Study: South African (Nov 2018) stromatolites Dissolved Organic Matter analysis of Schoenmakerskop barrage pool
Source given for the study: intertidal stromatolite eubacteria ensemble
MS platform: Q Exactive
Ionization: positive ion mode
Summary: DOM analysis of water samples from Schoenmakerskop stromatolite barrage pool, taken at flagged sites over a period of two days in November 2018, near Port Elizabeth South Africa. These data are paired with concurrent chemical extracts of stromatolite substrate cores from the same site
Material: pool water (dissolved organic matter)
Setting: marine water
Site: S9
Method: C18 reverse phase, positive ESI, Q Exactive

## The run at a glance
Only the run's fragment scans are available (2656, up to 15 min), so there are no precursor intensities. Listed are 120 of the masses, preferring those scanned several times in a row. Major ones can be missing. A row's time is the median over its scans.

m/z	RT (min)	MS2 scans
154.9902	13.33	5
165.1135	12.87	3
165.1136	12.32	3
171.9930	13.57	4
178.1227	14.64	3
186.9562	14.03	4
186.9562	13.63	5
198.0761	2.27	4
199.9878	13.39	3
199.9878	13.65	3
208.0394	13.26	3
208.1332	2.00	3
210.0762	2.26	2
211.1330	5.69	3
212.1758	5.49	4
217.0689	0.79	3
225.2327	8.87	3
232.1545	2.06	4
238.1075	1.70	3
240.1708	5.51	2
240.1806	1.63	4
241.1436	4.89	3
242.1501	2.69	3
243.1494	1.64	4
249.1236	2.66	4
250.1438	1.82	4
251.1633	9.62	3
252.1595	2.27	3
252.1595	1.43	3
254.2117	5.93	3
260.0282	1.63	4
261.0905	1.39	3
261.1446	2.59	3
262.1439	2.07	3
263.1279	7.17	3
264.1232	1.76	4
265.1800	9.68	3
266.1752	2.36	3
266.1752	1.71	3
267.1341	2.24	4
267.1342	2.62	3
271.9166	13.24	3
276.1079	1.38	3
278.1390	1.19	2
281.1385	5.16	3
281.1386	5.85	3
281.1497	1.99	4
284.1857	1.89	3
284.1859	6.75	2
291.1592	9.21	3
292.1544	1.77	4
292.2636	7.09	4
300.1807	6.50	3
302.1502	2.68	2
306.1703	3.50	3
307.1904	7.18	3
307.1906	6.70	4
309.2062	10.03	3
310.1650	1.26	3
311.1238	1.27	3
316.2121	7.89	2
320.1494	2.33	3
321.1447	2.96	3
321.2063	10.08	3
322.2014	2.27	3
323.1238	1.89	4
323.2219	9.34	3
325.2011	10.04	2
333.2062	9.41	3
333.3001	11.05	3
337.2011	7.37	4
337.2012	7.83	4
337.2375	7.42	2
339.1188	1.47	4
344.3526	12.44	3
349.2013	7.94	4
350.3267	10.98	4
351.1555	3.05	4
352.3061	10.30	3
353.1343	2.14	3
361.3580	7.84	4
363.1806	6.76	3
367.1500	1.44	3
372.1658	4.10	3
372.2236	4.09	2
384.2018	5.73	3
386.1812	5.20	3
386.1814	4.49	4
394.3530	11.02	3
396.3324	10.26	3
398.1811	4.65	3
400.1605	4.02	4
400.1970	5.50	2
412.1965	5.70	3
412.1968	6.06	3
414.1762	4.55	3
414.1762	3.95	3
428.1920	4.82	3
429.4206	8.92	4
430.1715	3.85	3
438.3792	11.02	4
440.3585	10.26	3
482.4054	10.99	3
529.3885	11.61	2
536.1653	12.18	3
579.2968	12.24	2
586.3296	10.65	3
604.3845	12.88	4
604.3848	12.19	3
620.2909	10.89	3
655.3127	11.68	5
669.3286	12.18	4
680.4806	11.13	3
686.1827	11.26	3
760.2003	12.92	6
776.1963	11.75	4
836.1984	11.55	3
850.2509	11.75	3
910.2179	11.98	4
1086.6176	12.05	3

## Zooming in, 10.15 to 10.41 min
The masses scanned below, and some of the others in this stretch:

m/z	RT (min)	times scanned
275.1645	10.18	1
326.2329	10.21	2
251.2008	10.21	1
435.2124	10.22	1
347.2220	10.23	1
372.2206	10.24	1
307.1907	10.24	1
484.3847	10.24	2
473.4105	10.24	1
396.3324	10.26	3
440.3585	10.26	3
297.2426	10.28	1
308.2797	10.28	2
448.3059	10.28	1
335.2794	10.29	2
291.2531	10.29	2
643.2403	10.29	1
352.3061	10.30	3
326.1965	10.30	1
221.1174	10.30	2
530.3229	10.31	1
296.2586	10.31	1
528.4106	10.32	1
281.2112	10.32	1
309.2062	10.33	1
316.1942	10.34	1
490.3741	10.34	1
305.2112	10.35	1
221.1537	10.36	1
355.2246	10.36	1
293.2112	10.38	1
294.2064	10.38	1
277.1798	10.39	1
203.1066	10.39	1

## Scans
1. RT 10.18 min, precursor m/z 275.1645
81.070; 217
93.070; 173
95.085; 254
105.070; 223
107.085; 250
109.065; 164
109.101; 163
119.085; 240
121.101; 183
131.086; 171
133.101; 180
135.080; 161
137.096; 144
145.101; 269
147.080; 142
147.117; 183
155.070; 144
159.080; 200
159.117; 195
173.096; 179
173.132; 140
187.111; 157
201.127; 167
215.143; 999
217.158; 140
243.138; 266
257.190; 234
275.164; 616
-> Ion formula C17H23O3+; adduct and structure open. (p = 1.00).
Annotated peaks:
- m/z 81.070 C6H9+
- m/z 93.070 C7H9+
- m/z 95.085 C7H11+
- m/z 105.070 C8H9+
- m/z 107.085 C8H11+
- m/z 109.065 C7H9O+
- m/z 109.101 C8H13+
- m/z 119.085 C9H11+
- m/z 121.101 C9H13+
- m/z 131.086 C10H11+
- m/z 133.101 C10H13+
- m/z 135.080 C9H11O+
- m/z 137.096 C9H13O+
- m/z 145.101 C11H13+
- m/z 147.080 C10H11O+
- m/z 147.117 C11H15+
- m/z 155.070 C8H11O3+
- m/z 159.080 C11H11O+
- m/z 159.117 C12H15+
- m/z 173.096 C12H13O+
- m/z 173.132 C13H17+
- m/z 187.111 C13H15O+ (loss of C4H8O2)
- m/z 201.127 C14H17O+ (loss of C3H6O2)
- m/z 215.143 C15H19O+ (loss of C2H4O2)
- m/z 217.158 C15H21O+ (loss of C2H2O2)
- m/z 243.138 C16H19O2+ (loss of CH4O)
- m/z 275.164 C17H23O3+ precursor

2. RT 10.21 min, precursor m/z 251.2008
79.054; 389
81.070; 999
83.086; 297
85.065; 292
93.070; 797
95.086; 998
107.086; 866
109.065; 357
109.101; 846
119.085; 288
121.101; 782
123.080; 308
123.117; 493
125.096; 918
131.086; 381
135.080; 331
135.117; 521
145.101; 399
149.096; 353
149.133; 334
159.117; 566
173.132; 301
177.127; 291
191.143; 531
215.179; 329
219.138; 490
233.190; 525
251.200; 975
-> Ion formula C16H27O2+; adduct and structure open. (p = 1.00).
Annotated peaks:
- m/z 79.054 C6H7+
- m/z 81.070 C6H9+
- m/z 83.086 C6H11+
- m/z 85.065 C5H9O+
- m/z 93.070 C7H9+
- m/z 95.086 C7H11+
- m/z 107.086 C8H11+
- m/z 109.065 C7H9O+
- m/z 109.101 C8H13+
- m/z 119.085 C9H11+
- m/z 121.101 C9H13+
- m/z 123.080 C8H11O+
- m/z 123.117 C9H15+
- m/z 125.096 C8H13O+
- m/z 131.086 C10H11+
- m/z 135.080 C9H11O+
- m/z 135.117 C10H15+
- m/z 149.096 C10H13O+
- m/z 149.133 C11H17+
- m/z 173.132 C13H17+
- m/z 177.127 C12H17O+ (loss of C4H10O)
- m/z 191.143 C13H19O+ (loss of C3H8O)
- m/z 215.179 C16H23+ (loss of 2 H2O)
- m/z 233.190 C16H25O+ (loss of H2O)
- m/z 251.200 C16H27O2+ precursor

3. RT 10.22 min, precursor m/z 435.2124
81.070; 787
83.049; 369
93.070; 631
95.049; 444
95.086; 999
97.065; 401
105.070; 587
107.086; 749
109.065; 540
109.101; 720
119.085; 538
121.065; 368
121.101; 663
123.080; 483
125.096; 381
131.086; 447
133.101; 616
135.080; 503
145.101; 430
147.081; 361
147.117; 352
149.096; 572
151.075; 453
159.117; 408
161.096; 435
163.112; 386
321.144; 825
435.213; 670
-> Likely formula C18H37O8P ([M+Na]+, ion C18H37NaO8P+). (p = 0.90). Likely class: Organic phosphoric acids and derivatives. This scan alone may not settle the call.
Annotated peaks:
- m/z 81.070 C6H9+
- m/z 83.049 C5H7O+
- m/z 93.070 C7H9+
- m/z 95.049 C6H7O+
- m/z 95.086 C7H11+
- m/z 97.065 C6H9O+
- m/z 105.070 C8H9+
- m/z 107.086 C8H11+
- m/z 109.065 C7H9O+
- m/z 109.101 C8H13+
- m/z 119.085 C9H11+
- m/z 121.065 C8H9O+
- m/z 121.101 C9H13+
- m/z 123.080 C8H11O+
- m/z 125.096 C8H13O+
- m/z 131.086 C10H11+
- m/z 133.101 C10H13+
- m/z 135.080 C9H11O+
- m/z 145.101 C11H13+
- m/z 147.081 C10H11O+
- m/z 147.117 C11H15+
- m/z 149.096 C10H13O+
- m/z 151.075 C9H11O2+
- m/z 159.117 C12H15+
- m/z 161.096 C11H13O+
- m/z 163.112 C11H15O+
- m/z 321.144 C12H27NaO6P+
- m/z 435.213 C18H37NaO8P+ precursor
Possible structures for C18H37O8P [M+Na]+ (probability):
- bis(2-butoxyethyl) 2-(4-oxobutoxy)ethyl phosphate, CCCCOCCOP(=O)(OCCOCCCC)OCCOCCCC=O, p=0.10
- CCCCOCCOP(=O)(OCCOCCCC)OCCOC(=O)CCC (in silico), p=0.07
- other, p=0.83

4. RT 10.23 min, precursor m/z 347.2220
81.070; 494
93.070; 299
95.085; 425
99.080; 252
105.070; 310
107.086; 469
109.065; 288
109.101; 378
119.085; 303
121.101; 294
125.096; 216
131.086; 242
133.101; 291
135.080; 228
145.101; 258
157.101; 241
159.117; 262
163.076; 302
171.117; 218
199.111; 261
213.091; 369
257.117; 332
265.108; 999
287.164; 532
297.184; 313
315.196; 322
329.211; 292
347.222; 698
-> Likely formula C21H30O4 ([M+H]+, ion C21H31O4+). (p = 0.85).
Annotated peaks:
- m/z 81.070 C6H9+
- m/z 93.070 C7H9+
- m/z 95.085 C7H11+
- m/z 99.080 C6H11O+
- m/z 105.070 C8H9+
- m/z 107.086 C8H11+
- m/z 109.065 C7H9O+
- m/z 109.101 C8H13+
- m/z 119.085 C9H11+
- m/z 121.101 C9H13+
- m/z 125.096 C8H13O+
- m/z 131.086 C10H11+
- m/z 133.101 C10H13+
- m/z 135.080 C9H11O+
- m/z 145.101 C11H13+
- m/z 157.101 C12H13+
- m/z 159.117 C12H15+
- m/z 163.076 C10H11O2+
- m/z 171.117 C13H15+
- m/z 199.111 C14H15O+
- m/z 287.164 C18H23O3+ (loss of C3H8O)
- m/z 297.184 C20H25O2+
- m/z 315.196 C20H27O3+ (loss of CH4O)
- m/z 329.211 C21H29O3+ (loss of H2O)
- m/z 347.222 C21H31O4+ precursor

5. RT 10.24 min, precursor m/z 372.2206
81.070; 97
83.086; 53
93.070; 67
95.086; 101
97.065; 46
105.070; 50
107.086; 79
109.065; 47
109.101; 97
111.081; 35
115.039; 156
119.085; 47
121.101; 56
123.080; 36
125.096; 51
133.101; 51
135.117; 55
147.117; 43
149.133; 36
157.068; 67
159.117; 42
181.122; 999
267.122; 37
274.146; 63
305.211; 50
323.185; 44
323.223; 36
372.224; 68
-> Candidate ion formulas, none certain: C19H34NO4S+ 0.88. Top candidate: [M+H]+ of C19H33NO4S. Under C19H34NO4S+: fragments: 305.211 C19H29O3+, 274.146 C13H24NO3S+, 181.122 C11H17O2+, 159.117 C12H15+, 157.068 C8H13OS+, 147.117 C11H15+, 135.117 C10H15+, 133.101 C10H13+, 125.096 C8H13O+, 121.101 C9H13+, 119.085 C9H11+, 115.039 C5H7O3+, 109.101 C8H13+, 109.065 C7H9O+, 107.086 C8H11+, 105.070 C8H9+, 97.065 C6H9O+, 95.086 C7H11+, 93.070 C7H9+, 83.086 C6H11+, 81.070 C6H9+.

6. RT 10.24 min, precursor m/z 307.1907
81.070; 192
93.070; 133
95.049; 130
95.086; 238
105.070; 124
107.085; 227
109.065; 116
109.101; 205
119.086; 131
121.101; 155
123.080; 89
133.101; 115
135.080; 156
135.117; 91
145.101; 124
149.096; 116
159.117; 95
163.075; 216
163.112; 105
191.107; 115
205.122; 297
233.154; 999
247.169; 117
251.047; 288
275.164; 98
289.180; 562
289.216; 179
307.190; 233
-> Ion formula C18H27O4+; adduct and structure open. (p = 1.00).
Annotated peaks:
- m/z 81.070 C6H9+
- m/z 93.070 C7H9+
- m/z 95.049 C6H7O+
- m/z 95.086 C7H11+
- m/z 105.070 C8H9+
- m/z 107.085 C8H11+
- m/z 109.065 C7H9O+
- m/z 109.101 C8H13+
- m/z 119.086 C9H11+
- m/z 121.101 C9H13+
- m/z 123.080 C8H11O+
- m/z 133.101 C10H13+
- m/z 135.080 C9H11O+
- m/z 135.117 C10H15+
- m/z 145.101 C11H13+
- m/z 149.096 C10H13O+
- m/z 159.117 C12H15+
- m/z 163.075 C10H11O2+
- m/z 163.112 C11H15O+
- m/z 191.107 C12H15O2+
- m/z 205.122 C13H17O2+
- m/z 233.154 C15H21O2+ (loss of C3H6O2)
- m/z 247.169 C16H23O2+ (loss of C2H4O2)
- m/z 275.164 C17H23O3+ (loss of CH4O)
- m/z 289.180 C18H25O3+ (loss of H2O)
- m/z 307.190 C18H27O4+ precursor

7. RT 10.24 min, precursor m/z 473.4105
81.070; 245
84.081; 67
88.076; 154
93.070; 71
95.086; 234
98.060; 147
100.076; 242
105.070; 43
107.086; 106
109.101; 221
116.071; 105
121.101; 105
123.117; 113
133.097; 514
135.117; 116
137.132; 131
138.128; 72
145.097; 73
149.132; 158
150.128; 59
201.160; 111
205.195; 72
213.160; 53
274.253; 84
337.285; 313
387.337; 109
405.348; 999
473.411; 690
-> Likely formula C30H52N2O2 ([M+H]+, ion C30H53N2O2+). (p = 0.71).
Annotated peaks:
- m/z 81.070 C6H9+
- m/z 84.081 C5H10N+
- m/z 88.076 C4H10NO+
- m/z 93.070 C7H9+
- m/z 95.086 C7H11+
- m/z 98.060 C5H8NO+
- m/z 100.076 C5H10NO+
- m/z 105.070 C8H9+
- m/z 107.086 C8H11+
- m/z 109.101 C8H13+
- m/z 116.071 C5H10NO2+
- m/z 121.101 C9H13+
- m/z 123.117 C9H15+
- m/z 133.097 C5H13N2O2+
- m/z 135.117 C10H15+
- m/z 137.132 C10H17+
- m/z 138.128 C9H16N+
- m/z 145.097 C6H13N2O2+
- m/z 149.132 C11H17+
- m/z 150.128 C10H16N+
- m/z 201.160 C10H21N2O2+
- m/z 205.195 C15H25+
- m/z 213.160 C11H21N2O2+
- m/z 274.253 C19H32N+
- m/z 337.285 C20H37N2O2+
- m/z 387.337 C25H43N2O+ (loss of C5H10O)
- m/z 405.348 C25H45N2O2+ (loss of C5H8)
- m/z 473.411 C30H53N2O2+ precursor

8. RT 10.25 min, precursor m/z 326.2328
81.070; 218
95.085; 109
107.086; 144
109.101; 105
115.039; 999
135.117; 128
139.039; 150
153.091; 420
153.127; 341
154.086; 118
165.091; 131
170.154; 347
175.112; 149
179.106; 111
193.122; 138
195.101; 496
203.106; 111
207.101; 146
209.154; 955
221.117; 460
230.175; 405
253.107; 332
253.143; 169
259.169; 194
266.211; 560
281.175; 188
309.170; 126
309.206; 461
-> Ion formula C18H32NO4+; adduct and structure open. (p = 0.99).
Annotated peaks:
- m/z 81.070 C6H9+
- m/z 95.085 C7H11+
- m/z 107.086 C8H11+
- m/z 109.101 C8H13+
- m/z 115.039 C5H7O3+
- m/z 135.117 C10H15+
- m/z 139.039 C7H7O3+
- m/z 153.091 C9H13O2+
- m/z 153.127 C10H17O+
- m/z 154.086 C8H12NO2+
- m/z 165.091 C10H13O2+
- m/z 170.154 C10H20NO+
- m/z 175.112 C12H15O+
- m/z 179.106 C11H15O2+
- m/z 193.122 C12H17O2+
- m/z 195.101 C11H15O3+
- m/z 209.154 C13H21O2+
- m/z 230.175 C12H24NO3+ (loss of C6H8O)
- m/z 253.143 C14H21O4+ (loss of C4H11N)
- m/z 259.169 C17H23O2+
- m/z 266.211 C16H28NO2+ (loss of C2H4O2)
- m/z 281.175 C16H25O4+ (loss of C2H7N)
- m/z 309.206 C18H29O4+ (loss of NH3)

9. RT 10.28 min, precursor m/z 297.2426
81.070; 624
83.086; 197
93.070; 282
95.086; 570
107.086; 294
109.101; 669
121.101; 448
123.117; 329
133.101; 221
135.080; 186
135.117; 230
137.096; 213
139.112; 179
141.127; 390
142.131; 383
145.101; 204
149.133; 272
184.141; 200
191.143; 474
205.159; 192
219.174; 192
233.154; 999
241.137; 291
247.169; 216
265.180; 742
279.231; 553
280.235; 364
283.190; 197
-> Ion formula C18H33O3+; adduct and structure open. (p = 1.00).
Annotated peaks:
- m/z 81.070 C6H9+
- m/z 83.086 C6H11+
- m/z 93.070 C7H9+
- m/z 95.086 C7H11+
- m/z 107.086 C8H11+
- m/z 109.101 C8H13+
- m/z 121.101 C9H13+
- m/z 123.117 C9H15+
- m/z 133.101 C10H13+
- m/z 135.080 C9H11O+
- m/z 135.117 C10H15+
- m/z 137.096 C9H13O+
- m/z 139.112 C9H15O+
- m/z 141.127 C9H17O+
- m/z 145.101 C11H13+
- m/z 149.133 C11H17+
- m/z 219.174 C15H23O+
- m/z 279.231 C18H31O2+ (loss of H2O)

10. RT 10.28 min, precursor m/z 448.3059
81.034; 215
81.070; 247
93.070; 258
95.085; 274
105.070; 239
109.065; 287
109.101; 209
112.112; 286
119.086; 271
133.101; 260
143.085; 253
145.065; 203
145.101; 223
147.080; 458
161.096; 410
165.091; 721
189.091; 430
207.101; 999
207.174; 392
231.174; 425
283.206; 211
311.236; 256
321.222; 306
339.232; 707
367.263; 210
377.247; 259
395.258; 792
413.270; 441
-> Ion formula C26H42NO5+; adduct and structure open. (p = 1.00).
Annotated peaks:
- m/z 81.034 C5H5O+
- m/z 81.070 C6H9+
- m/z 93.070 C7H9+
- m/z 95.085 C7H11+
- m/z 105.070 C8H9+
- m/z 109.065 C7H9O+
- m/z 109.101 C8H13+
- m/z 119.086 C9H11+
- m/z 133.101 C10H13+
- m/z 143.085 C11H11+
- m/z 145.065 C10H9O+
- m/z 145.101 C11H13+
- m/z 147.080 C10H11O+
- m/z 161.096 C11H13O+
- m/z 165.091 C10H13O2+
- m/z 189.091 C12H13O2+
- m/z 207.101 C12H15O3+
- m/z 207.174 C14H23O+
- m/z 231.174 C16H23O+
- m/z 283.206 C20H27O+
- m/z 311.236 C22H31O+
- m/z 321.222 C23H29O+
- m/z 339.232 C23H31O2+
- m/z 367.263 C25H35O2+
- m/z 377.247 C26H33O2+
- m/z 395.258 C26H35O3+ (loss of 2 H2O + NH3)
- m/z 413.270 C26H37O4+ (loss of H2O + NH3)

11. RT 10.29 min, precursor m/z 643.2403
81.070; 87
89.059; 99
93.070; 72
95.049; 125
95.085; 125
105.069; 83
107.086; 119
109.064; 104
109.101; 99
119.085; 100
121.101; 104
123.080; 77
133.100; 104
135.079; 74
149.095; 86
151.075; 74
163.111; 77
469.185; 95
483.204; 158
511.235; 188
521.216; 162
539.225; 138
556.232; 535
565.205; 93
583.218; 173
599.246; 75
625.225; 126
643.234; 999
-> Precursor loses C2H4O2 to 583.218. Fragments with one fitting formula: 121.101 C9H13+, 107.086 C8H11+, 105.069 C8H9+, 95.085 C7H11+, 95.049 C6H7O+, 93.070 C7H9+, 89.059 C4H9O2+, 81.070 C6H9+. Commonly read as 89.059 (polyethylene glycol unit), though other structures fit.

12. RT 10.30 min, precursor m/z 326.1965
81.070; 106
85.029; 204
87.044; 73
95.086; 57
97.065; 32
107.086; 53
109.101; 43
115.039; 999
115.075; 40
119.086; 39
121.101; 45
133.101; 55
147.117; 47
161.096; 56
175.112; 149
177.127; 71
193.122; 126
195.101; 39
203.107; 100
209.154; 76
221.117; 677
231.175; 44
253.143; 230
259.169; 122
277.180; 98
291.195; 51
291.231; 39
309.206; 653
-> Ion formula probably C17H28NO5+. (p = 0.88).
Annotated peaks:
- m/z 81.070 C6H9+
- m/z 85.029 C4H5O2+
- m/z 87.044 C4H7O2+
- m/z 95.086 C7H11+
- m/z 107.086 C8H11+
- m/z 109.101 C8H13+
- m/z 115.039 C5H7O3+
- m/z 115.075 C6H11O2+
- m/z 121.101 C9H13+
- m/z 133.101 C10H13+
- m/z 147.117 C11H15+
- m/z 161.096 C11H13O+
- m/z 175.112 C12H15O+
- m/z 177.127 C12H17O+
- m/z 193.122 C12H17O2+
- m/z 209.154 C13H21O2+
- m/z 221.117 C13H17O3+
- m/z 231.175 C16H23O+ (loss of CH5NO4)
- m/z 253.143 C14H21O4+ (loss of C3H7NO)

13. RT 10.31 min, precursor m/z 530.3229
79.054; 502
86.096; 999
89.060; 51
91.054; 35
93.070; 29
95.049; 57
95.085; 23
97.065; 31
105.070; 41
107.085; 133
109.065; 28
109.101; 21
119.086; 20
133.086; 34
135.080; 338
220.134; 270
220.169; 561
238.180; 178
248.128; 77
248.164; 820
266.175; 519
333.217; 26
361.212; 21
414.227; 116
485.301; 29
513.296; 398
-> Ion formula C29H44N3O6+; adduct and structure open. (p = 1.00).
Annotated peaks:
- m/z 79.054 C6H7+
- m/z 86.096 C5H12N+
- m/z 95.049 C6H7O+
- m/z 105.070 C8H9+
- m/z 107.085 C8H11+
- m/z 135.080 C9H11O+
- m/z 220.134 C13H18NO2+
- m/z 220.169 C14H22NO+
- m/z 238.180 C14H24NO2+
- m/z 248.128 C14H18NO3+
- m/z 248.164 C15H22NO2+
- m/z 266.175 C15H24NO3+
- m/z 414.227 C24H32NO5+
- m/z 513.296 C29H41N2O6+ (loss of NH3)

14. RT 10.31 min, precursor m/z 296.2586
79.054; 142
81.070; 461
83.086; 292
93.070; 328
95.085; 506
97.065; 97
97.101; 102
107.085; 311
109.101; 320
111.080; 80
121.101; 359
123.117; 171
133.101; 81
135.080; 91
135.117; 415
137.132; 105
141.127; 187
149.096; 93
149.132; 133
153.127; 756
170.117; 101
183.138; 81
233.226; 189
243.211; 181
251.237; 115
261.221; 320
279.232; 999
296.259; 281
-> Ion formula C18H34NO2+; adduct and structure open. (p = 1.00).
Annotated peaks:
- m/z 79.054 C6H7+
- m/z 81.070 C6H9+
- m/z 83.086 C6H11+
- m/z 93.070 C7H9+
- m/z 95.085 C7H11+
- m/z 97.065 C6H9O+
- m/z 97.101 C7H13+
- m/z 107.085 C8H11+
- m/z 109.101 C8H13+
- m/z 111.080 C7H11O+
- m/z 121.101 C9H13+
- m/z 123.117 C9H15+
- m/z 133.101 C10H13+
- m/z 135.080 C9H11O+
- m/z 135.117 C10H15+
- m/z 137.132 C10H17+
- m/z 141.127 C9H17O+
- m/z 149.096 C10H13O+
- m/z 149.132 C11H17+
- m/z 153.127 C10H17O+
- m/z 170.117 C9H16NO2+
- m/z 183.138 C11H19O2+
- m/z 233.226 C17H29+ (loss of CH5NO2)
- m/z 243.211 C18H27+ (loss of 2 H2O + NH3)
- m/z 251.237 C17H31O+ (loss of CH3NO)
- m/z 261.221 C18H29O+ (loss of H2O + NH3)
- m/z 279.232 C18H31O2+ (loss of NH3)
- m/z 296.259 C18H34NO2+ precursor

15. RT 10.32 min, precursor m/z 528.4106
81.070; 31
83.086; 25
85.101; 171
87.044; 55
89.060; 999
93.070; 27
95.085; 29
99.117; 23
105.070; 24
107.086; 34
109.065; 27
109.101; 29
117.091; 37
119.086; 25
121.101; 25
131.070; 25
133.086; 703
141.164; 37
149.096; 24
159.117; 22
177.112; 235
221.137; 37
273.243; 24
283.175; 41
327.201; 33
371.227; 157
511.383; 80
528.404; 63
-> Likely formula C26H54O9 ([M+NH4]+, ion C26H58NO9+). (p = 0.99). Likely class: Organooxygen compounds.
Annotated peaks:
- m/z 85.101 C6H13+
- m/z 87.044 C4H7O2+
- m/z 89.060 C4H9O2+
- m/z 133.086 C6H13O3+
- m/z 177.112 C8H17O4+
- m/z 283.175 C12H27O7+
- m/z 371.227 C16H35O9+
- m/z 511.383 C26H55O9+ (loss of NH3)
Possible structures for C26H54O9 [M+NH4]+ (probability):
- CCCCCCCCCCOCCOCCOCCOCCOCCOCCOCCOCCO, p=0.46
- CC(C)CCCCCCCOCCOCCOCCOCCOCCOCCOCCOCCO, p=0.05
- other, p=0.49

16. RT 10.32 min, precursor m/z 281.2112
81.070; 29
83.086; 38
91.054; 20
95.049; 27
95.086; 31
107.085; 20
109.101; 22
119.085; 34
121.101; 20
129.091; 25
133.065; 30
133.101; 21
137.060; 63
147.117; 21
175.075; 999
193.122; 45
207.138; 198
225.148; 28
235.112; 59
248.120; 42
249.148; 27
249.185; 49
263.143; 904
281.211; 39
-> Ion formula probably C17H29O3+. This scan alone may not settle the call. Much of the strong signal is not assigned to this ion.

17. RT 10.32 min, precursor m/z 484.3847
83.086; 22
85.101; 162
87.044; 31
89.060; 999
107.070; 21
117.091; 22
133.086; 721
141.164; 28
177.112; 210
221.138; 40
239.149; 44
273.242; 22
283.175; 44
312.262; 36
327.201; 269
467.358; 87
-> [M+NH4]+ of C24H50O8; a weak lead is CCCCCCCCCCOCCOCCOCCOCCOCCOCCOCCO or something close to it. (p = 0.65). Likely class: Organooxygen compounds.
Annotated peaks:
- m/z 85.101 C6H13+
- m/z 89.060 C4H9O2+
- m/z 133.086 C6H13O3+
- m/z 177.112 C8H17O4+
- m/z 221.138 C10H21O5+
- m/z 239.149 C10H23O6+
- m/z 283.175 C12H27O7+
- m/z 327.201 C14H31O8+
- m/z 467.358 C24H51O8+ (loss of NH3)

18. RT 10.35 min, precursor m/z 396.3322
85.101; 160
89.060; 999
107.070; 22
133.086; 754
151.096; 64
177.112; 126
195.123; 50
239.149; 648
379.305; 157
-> [M+NH4]+ of C20H42O6; a weak lead is 2-[2-[2-[2-(2-decoxyethoxy)ethoxy]ethoxy]ethoxy]ethanol, CCCCCCCCCCOCCOCCOCCOCCOCCO or something close to it. (p = 0.50). Likely class: Organooxygen compounds.
Annotated peaks:
- m/z 85.101 C6H13+
- m/z 89.060 C4H9O2+
- m/z 133.086 C6H13O3+
- m/z 151.096 C6H15O4+
- m/z 177.112 C8H17O4+
- m/z 195.123 C8H19O5+
- m/z 239.149 C10H23O6+
- m/z 379.305 C20H43O6+ (loss of NH3)

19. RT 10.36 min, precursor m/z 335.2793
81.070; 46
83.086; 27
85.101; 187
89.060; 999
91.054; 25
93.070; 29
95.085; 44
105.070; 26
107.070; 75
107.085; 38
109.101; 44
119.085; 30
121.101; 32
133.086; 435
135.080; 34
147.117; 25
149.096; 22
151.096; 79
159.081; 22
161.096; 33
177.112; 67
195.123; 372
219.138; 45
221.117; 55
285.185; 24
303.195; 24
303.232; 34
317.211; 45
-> Likely formula C18H38O5 ([M+H]+, ion C18H39O5+). (p = 0.96). Likely class: Organooxygen compounds.
Annotated peaks:
- m/z 81.070 C6H9+
- m/z 85.101 C6H13+
- m/z 95.085 C7H11+
- m/z 107.070 C4H11O3+
- m/z 109.101 C8H13+
- m/z 151.096 C6H15O4+
- m/z 195.123 C8H19O5+

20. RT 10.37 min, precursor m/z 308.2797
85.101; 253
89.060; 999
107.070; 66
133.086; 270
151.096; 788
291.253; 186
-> [M+NH4]+ of C16H34O4; a weak lead is 2-[2-(2-decoxyethoxy)ethoxy]ethanol, CCCCCCCCCCOCCOCCOCCO or something close to it. (p = 0.56). Likely class: Organooxygen compounds.
Annotated peaks:
- m/z 85.101 C6H13+
- m/z 107.070 C4H11O3+
- m/z 151.096 C6H15O4+
- m/z 291.253 C16H35O4+ (loss of NH3)

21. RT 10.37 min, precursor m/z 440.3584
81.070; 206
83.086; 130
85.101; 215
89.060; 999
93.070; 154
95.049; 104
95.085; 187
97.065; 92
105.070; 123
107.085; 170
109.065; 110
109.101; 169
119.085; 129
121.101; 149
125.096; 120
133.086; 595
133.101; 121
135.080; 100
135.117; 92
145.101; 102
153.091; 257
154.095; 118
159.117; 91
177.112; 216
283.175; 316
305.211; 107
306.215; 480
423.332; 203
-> [M+NH4]+ of C22H46O7; a weak lead is CCCCCCCCCCOCCOCCOCCOCCOCCOCCO or something close to it. (p = 0.50). Likely class: Organooxygen compounds.
Annotated peaks:
- m/z 81.070 C6H9+
- m/z 83.086 C6H11+
- m/z 85.101 C6H13+
- m/z 89.060 C4H9O2+
- m/z 93.070 C7H9+
- m/z 95.049 C6H7O+
- m/z 95.085 C7H11+
- m/z 97.065 C6H9O+
- m/z 105.070 C8H9+
- m/z 107.085 C8H11+
- m/z 109.065 C7H9O+
- m/z 109.101 C8H13+
- m/z 119.085 C9H11+
- m/z 121.101 C9H13+
- m/z 125.096 C8H13O+
- m/z 133.086 C6H13O3+
- m/z 133.101 C10H13+
- m/z 135.080 C9H11O+
- m/z 135.117 C10H15+
- m/z 145.101 C11H13+
- m/z 153.091 C9H13O2+
- m/z 159.117 C12H15+
- m/z 177.112 C8H17O4+
- m/z 283.175 C12H27O7+
- m/z 423.332 C22H47O7+ (loss of NH3)
Possible structures for C22H46O7 [M+NH4]+ (probability):
- CCCCCCCCCCOCCOCCOCCOCCOCCOCCO, p=0.44
- CC(C)CCCCCCCOCCOCCOCCOCCOCCOCCO, p=0.05
- other, p=0.51

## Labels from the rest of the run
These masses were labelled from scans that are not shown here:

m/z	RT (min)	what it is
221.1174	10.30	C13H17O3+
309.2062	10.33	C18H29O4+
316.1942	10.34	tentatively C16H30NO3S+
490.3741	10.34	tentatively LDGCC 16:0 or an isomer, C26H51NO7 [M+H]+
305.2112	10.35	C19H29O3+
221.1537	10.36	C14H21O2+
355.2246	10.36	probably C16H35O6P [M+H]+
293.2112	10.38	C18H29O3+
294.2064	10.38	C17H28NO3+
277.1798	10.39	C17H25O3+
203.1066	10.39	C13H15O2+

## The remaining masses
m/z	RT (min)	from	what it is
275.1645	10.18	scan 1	C17H23O3+
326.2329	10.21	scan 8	C18H32NO4+
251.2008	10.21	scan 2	C16H27O2+
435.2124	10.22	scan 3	probably C18H37O8P [M+Na]+
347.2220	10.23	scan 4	probably C21H30O4 [M+H]+
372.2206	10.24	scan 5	unknown
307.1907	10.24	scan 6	C18H27O4+
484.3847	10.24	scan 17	tentatively CCCCCCCCCCOCCOCCOCCOCCOCCOCCOCCO or an isomer, C24H50O8 [M+NH4]+, usually a lab contaminant
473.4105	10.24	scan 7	probably C30H52N2O2 [M+H]+
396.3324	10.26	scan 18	tentatively 2-[2-[2-[2-(2-decoxyethoxy)ethoxy]ethoxy]ethoxy]ethanol or an isomer, C20H42O6 [M+NH4]+, usually a lab contaminant
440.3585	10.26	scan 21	tentatively CCCCCCCCCCOCCOCCOCCOCCOCCOCCO or an isomer, C22H46O7 [M+NH4]+, usually a lab contaminant
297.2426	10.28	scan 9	C18H33O3+
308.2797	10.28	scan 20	tentatively 2-[2-(2-decoxyethoxy)ethoxy]ethanol or an isomer, C16H34O4 [M+NH4]+, usually a lab contaminant
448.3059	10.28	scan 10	C26H42NO5+
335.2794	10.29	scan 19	probably C18H38O5 [M+H]+
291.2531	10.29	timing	probably [M+H]+ of the molecule that gives 308.2797 (tentatively 2-[2-(2-decoxyethoxy)ethoxy]ethanol or an isomer), usually a lab contaminant
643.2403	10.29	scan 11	unknown
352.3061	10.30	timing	probably [M+NH4]+ of the molecule that gives 335.2794 (C18H38O5)
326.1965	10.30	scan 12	tentatively C17H28NO5+
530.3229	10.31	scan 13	C29H44N3O6+
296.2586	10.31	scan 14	C18H34NO2+
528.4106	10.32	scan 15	probably C26H54O9 [M+NH4]+, in a PEG-type series, so probably a contaminant
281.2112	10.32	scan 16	tentatively C17H29O3+ (the spectrum may be mixed)

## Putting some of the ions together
- At 10.28 min, 2 masses probably come from one molecule, tentatively 2-[2-(2-decoxyethoxy)ethoxy]ethanol or an isomer (C16H34O4), usually a lab contaminant: 308.2797 [M+NH4]+ and 291.2531 [M+H]+.
- At 10.29 min, 2 masses probably come from one molecule, C18H38O5: 335.2794 [M+H]+ and 352.3061 [M+NH4]+.